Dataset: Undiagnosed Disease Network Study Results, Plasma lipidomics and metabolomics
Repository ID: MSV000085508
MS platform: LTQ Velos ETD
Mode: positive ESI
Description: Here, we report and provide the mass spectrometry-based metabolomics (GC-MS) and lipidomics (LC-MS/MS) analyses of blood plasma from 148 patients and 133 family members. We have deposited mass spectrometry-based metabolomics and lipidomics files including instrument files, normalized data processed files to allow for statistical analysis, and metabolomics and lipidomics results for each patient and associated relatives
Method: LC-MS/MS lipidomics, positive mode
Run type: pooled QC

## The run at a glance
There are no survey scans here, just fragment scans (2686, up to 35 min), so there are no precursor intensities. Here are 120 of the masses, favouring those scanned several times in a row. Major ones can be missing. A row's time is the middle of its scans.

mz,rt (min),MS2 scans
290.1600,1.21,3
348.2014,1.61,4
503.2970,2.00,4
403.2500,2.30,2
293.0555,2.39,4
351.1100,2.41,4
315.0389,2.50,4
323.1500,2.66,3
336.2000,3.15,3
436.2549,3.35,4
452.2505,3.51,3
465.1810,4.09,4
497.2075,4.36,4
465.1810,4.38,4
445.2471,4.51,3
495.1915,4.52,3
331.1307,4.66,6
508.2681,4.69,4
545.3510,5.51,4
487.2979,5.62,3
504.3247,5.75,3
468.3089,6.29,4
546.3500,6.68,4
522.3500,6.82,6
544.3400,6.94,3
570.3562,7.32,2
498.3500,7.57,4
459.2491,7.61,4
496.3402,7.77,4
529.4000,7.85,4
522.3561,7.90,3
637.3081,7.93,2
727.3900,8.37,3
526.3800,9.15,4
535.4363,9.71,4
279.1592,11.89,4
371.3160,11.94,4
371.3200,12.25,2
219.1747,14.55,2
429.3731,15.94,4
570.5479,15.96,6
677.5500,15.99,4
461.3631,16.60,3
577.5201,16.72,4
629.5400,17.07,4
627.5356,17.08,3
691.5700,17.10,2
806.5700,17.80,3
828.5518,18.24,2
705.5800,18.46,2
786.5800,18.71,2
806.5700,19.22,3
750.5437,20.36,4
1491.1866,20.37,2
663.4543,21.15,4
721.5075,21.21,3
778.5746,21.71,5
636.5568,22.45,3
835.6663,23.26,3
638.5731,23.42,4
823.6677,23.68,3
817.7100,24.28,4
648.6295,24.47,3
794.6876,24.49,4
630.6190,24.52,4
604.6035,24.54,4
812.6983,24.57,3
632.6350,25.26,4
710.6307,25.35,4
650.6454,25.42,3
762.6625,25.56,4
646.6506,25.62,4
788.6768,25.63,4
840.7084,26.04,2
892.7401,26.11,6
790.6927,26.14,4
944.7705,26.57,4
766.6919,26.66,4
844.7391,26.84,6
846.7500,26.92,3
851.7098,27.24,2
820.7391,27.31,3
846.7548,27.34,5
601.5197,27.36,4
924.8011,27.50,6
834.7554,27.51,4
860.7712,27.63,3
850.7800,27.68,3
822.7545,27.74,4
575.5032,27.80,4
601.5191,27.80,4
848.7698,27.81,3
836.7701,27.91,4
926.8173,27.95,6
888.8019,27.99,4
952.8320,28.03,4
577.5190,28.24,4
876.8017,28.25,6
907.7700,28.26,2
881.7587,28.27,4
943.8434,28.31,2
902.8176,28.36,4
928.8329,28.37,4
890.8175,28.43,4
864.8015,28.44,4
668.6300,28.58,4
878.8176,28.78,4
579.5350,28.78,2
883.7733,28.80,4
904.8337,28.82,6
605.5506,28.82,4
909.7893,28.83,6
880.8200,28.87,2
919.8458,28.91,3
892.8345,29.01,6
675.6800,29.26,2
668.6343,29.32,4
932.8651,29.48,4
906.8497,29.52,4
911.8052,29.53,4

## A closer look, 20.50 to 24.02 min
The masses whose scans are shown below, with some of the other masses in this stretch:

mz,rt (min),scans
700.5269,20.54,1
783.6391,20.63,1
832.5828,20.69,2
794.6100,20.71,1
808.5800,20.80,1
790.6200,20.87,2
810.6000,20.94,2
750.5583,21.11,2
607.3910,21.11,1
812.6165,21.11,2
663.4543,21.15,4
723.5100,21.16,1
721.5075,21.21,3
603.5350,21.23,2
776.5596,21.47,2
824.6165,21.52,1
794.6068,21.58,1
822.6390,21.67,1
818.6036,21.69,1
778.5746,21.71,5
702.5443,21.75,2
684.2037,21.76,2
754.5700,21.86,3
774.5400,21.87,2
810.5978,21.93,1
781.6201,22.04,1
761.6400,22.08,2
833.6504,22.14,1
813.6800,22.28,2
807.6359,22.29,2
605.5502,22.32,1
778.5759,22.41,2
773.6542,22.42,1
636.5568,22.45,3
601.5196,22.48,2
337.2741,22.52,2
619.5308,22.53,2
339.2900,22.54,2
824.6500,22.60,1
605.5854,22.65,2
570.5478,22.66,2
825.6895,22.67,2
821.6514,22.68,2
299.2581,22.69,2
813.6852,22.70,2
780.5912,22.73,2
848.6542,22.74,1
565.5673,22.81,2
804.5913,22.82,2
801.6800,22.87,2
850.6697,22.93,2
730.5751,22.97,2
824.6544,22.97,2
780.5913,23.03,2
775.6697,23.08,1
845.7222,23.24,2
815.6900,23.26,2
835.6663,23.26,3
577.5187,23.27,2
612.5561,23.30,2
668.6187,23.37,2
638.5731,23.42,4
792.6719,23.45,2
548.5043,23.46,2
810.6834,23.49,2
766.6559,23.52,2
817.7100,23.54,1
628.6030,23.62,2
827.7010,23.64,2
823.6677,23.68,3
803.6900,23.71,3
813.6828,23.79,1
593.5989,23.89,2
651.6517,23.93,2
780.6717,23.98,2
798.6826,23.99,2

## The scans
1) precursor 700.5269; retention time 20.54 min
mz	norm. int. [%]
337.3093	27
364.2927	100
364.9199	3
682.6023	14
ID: Best ion formula, uncertain: C39H75NO7P+. This scan alone may not settle the call. Some main peaks are unassigned, so the spectrum may be mixed.

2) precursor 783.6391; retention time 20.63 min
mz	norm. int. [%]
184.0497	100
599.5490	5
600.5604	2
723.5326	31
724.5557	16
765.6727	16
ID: Likely formula C45H87N2O6P ([M+H]+, ion C45H88N2O6P+). This scan alone may not settle the call. Estimated probability 0.76.

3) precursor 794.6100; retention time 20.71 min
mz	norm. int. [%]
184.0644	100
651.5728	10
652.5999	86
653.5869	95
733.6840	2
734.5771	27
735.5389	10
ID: Best ion formula, uncertain: C46H85NO7P+. This scan alone may not settle the call. Estimated probability 0.65.

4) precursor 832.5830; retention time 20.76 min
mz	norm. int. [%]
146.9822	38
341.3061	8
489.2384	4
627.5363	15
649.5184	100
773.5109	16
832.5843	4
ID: Fragments: 773.5109 C43H75NaO8P+, 489.2384 C25H39NaO6P+, 341.3061 C21H41O3+, 146.9822 C2H5NaO4P+. Tentatively the lipid PC 38:4 (C46H84NO8P, [M+Na]+). Estimated probability 0.50.

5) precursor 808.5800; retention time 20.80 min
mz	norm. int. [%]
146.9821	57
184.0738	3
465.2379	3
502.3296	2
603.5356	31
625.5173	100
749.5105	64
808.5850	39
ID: Fragments: 749.5105 C41H75NaO8P+, 146.9821 C2H5NaO4P+. Best ion formula, uncertain: C44H84NNaO8P+. Estimated probability 0.64. Class: Glycerophospholipids.

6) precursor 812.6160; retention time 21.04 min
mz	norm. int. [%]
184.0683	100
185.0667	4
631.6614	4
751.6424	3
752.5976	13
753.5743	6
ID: The ion is C46H87NO8P+. Some main peaks are unassigned, so the spectrum may be mixed.

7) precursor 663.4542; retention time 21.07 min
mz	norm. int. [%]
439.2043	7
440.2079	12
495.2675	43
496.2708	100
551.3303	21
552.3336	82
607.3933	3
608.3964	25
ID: Fragments: 551.3303 C34H48O4P+, 495.2675 C30H40O4P+. [M+H]+ of C42H63O4P, probably Tris(2,4-di-tert-butylphenyl)phosphate, CC(C)(C)c1ccc(OP(=O)(Oc2ccc(C(C)(C)C)cc2C(C)(C)C)Oc2ccc(C(C)(C)C)cc2C(C)(C)C)c(C(C)(C)C)c1.

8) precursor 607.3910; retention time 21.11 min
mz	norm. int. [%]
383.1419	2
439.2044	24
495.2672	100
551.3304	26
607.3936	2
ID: Assigned ions: 551.3304 C34H48O4P+, 495.2672 C30H40O4P+, 439.2044 C26H32O4P+. Likely formula C38H55O4P ([M+H]+, ion C38H56O4P+). Estimated probability 0.88. Class: Organic phosphoric acids and derivatives.
Structure candidates for C38H55O4P [M+H]+, most likely first: CC(C)(C)c1ccc(OP(=O)(Oc2ccc(C(C)(C)C)cc2C(C)(C)C)Oc2ccc(C(C)(C)C)cc2C(C)(C)C)cc1 (in silico), p=16%; (2-tert-butylphenyl) bis(2,4-ditert-butylphenyl) phosphate, CC(C)(C)c1ccc(OP(=O)(Oc2ccccc2C(C)(C)C)Oc2ccc(C(C)(C)C)cc2C(C)(C)C)c(C(C)(C)C)c1, p=4%; other, p=80%

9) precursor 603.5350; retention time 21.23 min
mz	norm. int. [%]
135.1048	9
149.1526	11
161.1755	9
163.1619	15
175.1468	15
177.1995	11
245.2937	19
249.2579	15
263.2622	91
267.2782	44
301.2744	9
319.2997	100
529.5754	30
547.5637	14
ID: Assigned product ions: 319.2997 C22H39O+, 249.2579 C18H33+. Best ion formula, uncertain: C39H71O4+.

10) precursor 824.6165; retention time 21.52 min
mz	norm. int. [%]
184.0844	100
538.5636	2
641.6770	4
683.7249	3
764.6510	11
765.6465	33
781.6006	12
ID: Best ion formula, uncertain: C47H87NO8P+. This scan alone may not settle the call.

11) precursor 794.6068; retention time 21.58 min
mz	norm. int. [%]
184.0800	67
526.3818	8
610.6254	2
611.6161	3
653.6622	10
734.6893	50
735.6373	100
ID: The ion is C44H86NNaO7P+. This scan alone may not settle the call.

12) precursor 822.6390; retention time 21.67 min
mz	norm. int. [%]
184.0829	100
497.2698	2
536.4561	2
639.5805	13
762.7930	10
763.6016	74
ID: Best ion formula, uncertain: C48H89NO7P+. This scan alone may not settle the call.

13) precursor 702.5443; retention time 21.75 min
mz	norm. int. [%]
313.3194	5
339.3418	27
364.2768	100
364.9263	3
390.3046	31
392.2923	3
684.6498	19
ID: Likely formula C39H76NO7P ([M+H]+, ion C39H77NO7P+). Estimated probability 0.74. Class: Glycerophospholipids.

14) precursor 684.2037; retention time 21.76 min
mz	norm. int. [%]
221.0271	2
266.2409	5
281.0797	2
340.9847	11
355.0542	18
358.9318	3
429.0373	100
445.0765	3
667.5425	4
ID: Reads as siloxane background ion. This scan alone may not settle the call. Estimated probability 0.93.

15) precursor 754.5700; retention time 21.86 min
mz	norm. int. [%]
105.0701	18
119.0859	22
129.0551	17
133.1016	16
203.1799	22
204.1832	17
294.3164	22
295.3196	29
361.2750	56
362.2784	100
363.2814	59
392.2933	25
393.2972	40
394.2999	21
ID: Low-mass fragments fit 133.1016 C10H13+, 129.0551 C6H9O3+, 119.0859 C9H11+, 105.0701 C8H9+.

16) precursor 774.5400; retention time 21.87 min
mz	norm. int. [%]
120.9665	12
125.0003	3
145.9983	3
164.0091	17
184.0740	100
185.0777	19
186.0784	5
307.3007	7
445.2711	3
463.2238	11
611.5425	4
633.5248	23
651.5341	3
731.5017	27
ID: Best ion formula, uncertain: C43H78NNaO7P+. Estimated probability 0.69. Class: Glycerophospholipids. This scan alone may not settle the call.

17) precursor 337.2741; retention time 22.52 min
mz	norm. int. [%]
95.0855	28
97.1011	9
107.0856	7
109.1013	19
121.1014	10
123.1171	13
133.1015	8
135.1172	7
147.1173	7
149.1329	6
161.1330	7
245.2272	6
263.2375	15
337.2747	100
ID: Assigned ions: 263.2375 C18H31O+, 109.1013 C8H13+, 95.0855 C7H11+. The ion is C21H37O3+. Estimated probability 1.00.

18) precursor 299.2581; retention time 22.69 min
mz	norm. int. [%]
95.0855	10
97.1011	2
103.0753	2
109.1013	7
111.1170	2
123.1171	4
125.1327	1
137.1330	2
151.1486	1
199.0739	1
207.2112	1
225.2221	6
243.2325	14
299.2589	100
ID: Assigned ions: 243.2325 C15H31O2+, 95.0855 C7H11+. The ion is C18H35O3+. Estimated probability 0.99.

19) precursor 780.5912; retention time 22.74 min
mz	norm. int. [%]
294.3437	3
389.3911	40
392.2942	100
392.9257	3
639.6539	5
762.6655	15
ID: The ion is C45H83NO7P+. Estimated probability 0.98. Class: Glycerophospholipids.

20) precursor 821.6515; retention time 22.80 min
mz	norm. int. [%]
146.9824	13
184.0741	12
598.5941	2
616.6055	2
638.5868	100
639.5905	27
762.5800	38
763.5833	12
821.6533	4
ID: Assigned ions: 762.5800 C43H82NNaO6P+, 146.9824 C2H5NaO4P+. Likely formula C46H91N2O6P ([M+Na]+, ion C46H91N2NaO6P+). Estimated probability 0.99. Class: Sphingolipids.

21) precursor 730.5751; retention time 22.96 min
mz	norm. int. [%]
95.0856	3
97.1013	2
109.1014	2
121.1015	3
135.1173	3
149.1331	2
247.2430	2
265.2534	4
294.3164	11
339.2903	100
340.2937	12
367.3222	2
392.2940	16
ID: Assigned product ions: 339.2903 C21H39O3+, 294.3164 C20H40N+. The ion is C41H81NO7P+. Estimated probability 0.99.

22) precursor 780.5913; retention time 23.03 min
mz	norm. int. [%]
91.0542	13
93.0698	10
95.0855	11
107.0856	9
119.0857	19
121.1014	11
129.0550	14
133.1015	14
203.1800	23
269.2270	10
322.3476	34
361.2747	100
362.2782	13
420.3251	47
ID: The ion is C45H83NO7P+. Estimated probability 1.00. Class: Glycerophospholipids.

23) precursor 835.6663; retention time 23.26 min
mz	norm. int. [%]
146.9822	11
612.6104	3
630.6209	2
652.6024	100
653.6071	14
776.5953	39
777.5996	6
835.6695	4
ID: Assigned ions: 776.5953 C44H84NNaO6P+, 146.9822 C2H5NaO4P+. [M+Na]+ of SM 42:2;O2, C47H93N2O6P. Estimated probability 0.93.

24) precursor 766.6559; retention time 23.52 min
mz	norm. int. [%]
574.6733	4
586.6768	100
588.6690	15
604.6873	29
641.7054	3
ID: The ion is C46H88NO7+. This scan alone may not settle the call. Some main peaks are unassigned, so the spectrum may be mixed.

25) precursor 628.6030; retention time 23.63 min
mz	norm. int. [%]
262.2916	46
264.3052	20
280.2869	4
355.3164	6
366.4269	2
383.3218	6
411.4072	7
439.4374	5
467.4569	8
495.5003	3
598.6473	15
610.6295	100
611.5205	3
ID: Reads as inorganic or metal-containing ion. Estimated probability 0.80.

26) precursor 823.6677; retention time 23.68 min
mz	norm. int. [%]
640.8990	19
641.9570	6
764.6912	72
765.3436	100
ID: The ion is C46H93N2NaO6P+. This scan alone may not settle the call. Some main peaks are unassigned, so the spectrum may be mixed.

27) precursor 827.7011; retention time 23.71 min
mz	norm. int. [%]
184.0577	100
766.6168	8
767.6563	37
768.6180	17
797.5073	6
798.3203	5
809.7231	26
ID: Best ion formula, uncertain: C48H96N2O6P+. This scan alone may not settle the call. Some main peaks are unassigned, so the spectrum may be mixed.

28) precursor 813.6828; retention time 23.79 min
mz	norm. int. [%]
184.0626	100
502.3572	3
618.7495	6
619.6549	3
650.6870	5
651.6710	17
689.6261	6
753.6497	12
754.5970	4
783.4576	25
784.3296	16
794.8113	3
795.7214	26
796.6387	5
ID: Probably SM 42:2;O2, C47H93N2O6P, as [M+H]+. This scan alone may not settle the call. Estimated probability 0.73.

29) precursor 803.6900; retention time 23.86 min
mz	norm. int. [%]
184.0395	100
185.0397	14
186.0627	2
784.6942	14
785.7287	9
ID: Best ion formula, uncertain: C46H94N2O6P+. What was isolated is the M+2 isotope of that ion.

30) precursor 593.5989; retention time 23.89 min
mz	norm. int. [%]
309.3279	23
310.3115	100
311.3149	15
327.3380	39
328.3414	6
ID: Fragments: 327.3380 C20H43N2O+, 310.3115 C20H40NO+. Likely CCCCCCCCCCCCCCCCCC(=O)NCCNC(=O)CCCCCCCCCCCCCCCCC or a close isomer (C38H76N2O2, [M+H]+). Estimated probability 0.75. Class: Fatty Acyls.

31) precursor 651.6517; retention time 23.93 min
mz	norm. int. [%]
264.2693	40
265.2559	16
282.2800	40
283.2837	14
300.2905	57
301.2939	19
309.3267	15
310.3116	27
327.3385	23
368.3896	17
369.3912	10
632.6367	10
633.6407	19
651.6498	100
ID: Reads as inorganic or metal-containing ion. This scan alone may not settle the call. Estimated probability 0.78.

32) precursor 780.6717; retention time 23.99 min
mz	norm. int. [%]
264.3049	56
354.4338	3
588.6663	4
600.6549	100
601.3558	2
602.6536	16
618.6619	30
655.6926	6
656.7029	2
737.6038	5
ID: The ion is C47H90NO7+. This scan alone may not settle the call.

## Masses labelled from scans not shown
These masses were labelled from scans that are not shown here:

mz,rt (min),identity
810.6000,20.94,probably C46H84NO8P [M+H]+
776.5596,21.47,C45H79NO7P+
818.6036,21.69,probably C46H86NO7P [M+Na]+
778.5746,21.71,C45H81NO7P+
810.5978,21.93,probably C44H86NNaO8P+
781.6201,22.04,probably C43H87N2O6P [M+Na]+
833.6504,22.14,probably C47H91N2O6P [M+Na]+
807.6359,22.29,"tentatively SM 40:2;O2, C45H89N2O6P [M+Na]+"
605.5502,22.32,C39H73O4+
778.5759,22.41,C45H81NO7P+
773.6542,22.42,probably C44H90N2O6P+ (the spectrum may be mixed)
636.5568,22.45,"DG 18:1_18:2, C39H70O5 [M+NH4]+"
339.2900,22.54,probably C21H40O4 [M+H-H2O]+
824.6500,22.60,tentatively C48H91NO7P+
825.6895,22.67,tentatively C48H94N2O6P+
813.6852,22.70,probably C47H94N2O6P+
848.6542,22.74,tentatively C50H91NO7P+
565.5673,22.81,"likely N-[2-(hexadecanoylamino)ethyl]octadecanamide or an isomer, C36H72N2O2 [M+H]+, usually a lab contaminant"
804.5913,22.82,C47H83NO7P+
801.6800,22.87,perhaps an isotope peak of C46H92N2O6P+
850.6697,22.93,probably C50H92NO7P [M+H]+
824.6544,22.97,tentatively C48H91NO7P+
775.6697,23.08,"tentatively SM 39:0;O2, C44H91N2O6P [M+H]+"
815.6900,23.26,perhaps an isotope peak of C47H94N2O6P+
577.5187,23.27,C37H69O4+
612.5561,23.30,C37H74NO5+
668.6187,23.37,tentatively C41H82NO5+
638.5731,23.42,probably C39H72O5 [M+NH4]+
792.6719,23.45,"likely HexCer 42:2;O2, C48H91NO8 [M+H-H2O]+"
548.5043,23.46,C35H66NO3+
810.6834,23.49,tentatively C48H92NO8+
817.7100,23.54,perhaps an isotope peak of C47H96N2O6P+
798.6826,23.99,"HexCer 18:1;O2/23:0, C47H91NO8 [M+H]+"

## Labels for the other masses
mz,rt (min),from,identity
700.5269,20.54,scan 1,tentatively C39H75NO7P+ (the spectrum may be mixed)
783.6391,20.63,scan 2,probably C45H87N2O6P [M+H]+
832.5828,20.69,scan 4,"tentatively PC 38:4, C46H84NO8P [M+Na]+"
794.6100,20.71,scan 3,tentatively C46H85NO7P+
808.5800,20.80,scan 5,tentatively C44H84NNaO8P+
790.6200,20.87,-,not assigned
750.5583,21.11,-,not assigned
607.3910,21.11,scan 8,probably C38H55O4P [M+H]+
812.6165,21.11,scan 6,probably C46H87NO8P+ (the spectrum may be mixed)
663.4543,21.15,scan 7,"likely Tris(2,4-di-tert-butylphenyl)phosphate, C42H63O4P [M+H]+, usually a lab contaminant"
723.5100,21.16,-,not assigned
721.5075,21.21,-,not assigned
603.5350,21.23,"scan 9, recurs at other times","tentatively C39H71O4+ (perhaps background, or a peak's tail)"
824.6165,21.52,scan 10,tentatively C47H87NO8P+
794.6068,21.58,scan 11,probably C44H86NNaO7P+
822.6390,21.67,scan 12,tentatively C48H89NO7P+
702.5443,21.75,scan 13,probably C39H76NO7P [M+H]+
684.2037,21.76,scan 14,probably a siloxane background ion
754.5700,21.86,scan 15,not assigned
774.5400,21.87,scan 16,tentatively C43H78NNaO7P+
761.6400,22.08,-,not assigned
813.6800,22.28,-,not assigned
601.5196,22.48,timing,probably [M+H-H2O]+ of the molecule that gives 636.5568 (DG 18:1_18:2)
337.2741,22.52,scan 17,C21H37O3+
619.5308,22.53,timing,probably [M+H]+ of the molecule that gives 636.5568 (DG 18:1_18:2)
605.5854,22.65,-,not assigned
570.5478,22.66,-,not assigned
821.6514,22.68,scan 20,probably C46H91N2O6P [M+Na]+
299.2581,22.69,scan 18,C18H35O3+
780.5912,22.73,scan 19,C45H83NO7P+
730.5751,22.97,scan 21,C41H81NO7P+
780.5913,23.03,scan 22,C45H83NO7P+
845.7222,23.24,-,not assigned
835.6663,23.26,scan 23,"SM 42:2;O2, C47H93N2O6P [M+Na]+"
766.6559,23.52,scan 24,probably C46H88NO7+ (the spectrum may be mixed)
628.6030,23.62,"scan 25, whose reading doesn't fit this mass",not assigned
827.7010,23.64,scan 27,tentatively C48H96N2O6P+ (the spectrum may be mixed)
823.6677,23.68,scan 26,probably C46H93N2NaO6P+ (the spectrum may be mixed)
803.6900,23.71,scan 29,perhaps an isotope peak of C46H94N2O6P+
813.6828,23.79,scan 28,"likely SM 42:2;O2, C47H93N2O6P [M+H]+"
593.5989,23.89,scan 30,"likely CCCCCCCCCCCCCCCCCC(=O)NCCNC(=O)CCCCCCCCCCCCCCCCC or an isomer, C38H76N2O2 [M+H]+, usually a lab contaminant"
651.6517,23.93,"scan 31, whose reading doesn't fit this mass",not assigned
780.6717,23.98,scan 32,probably C47H90NO7+

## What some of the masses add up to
- At 22.45 min, 3 masses probably come from one molecule, DG 18:1_18:2 (C39H70O5): 636.5568 [M+NH4]+, 619.5308 [M+H]+ and 601.5196 [M+H-H2O]+.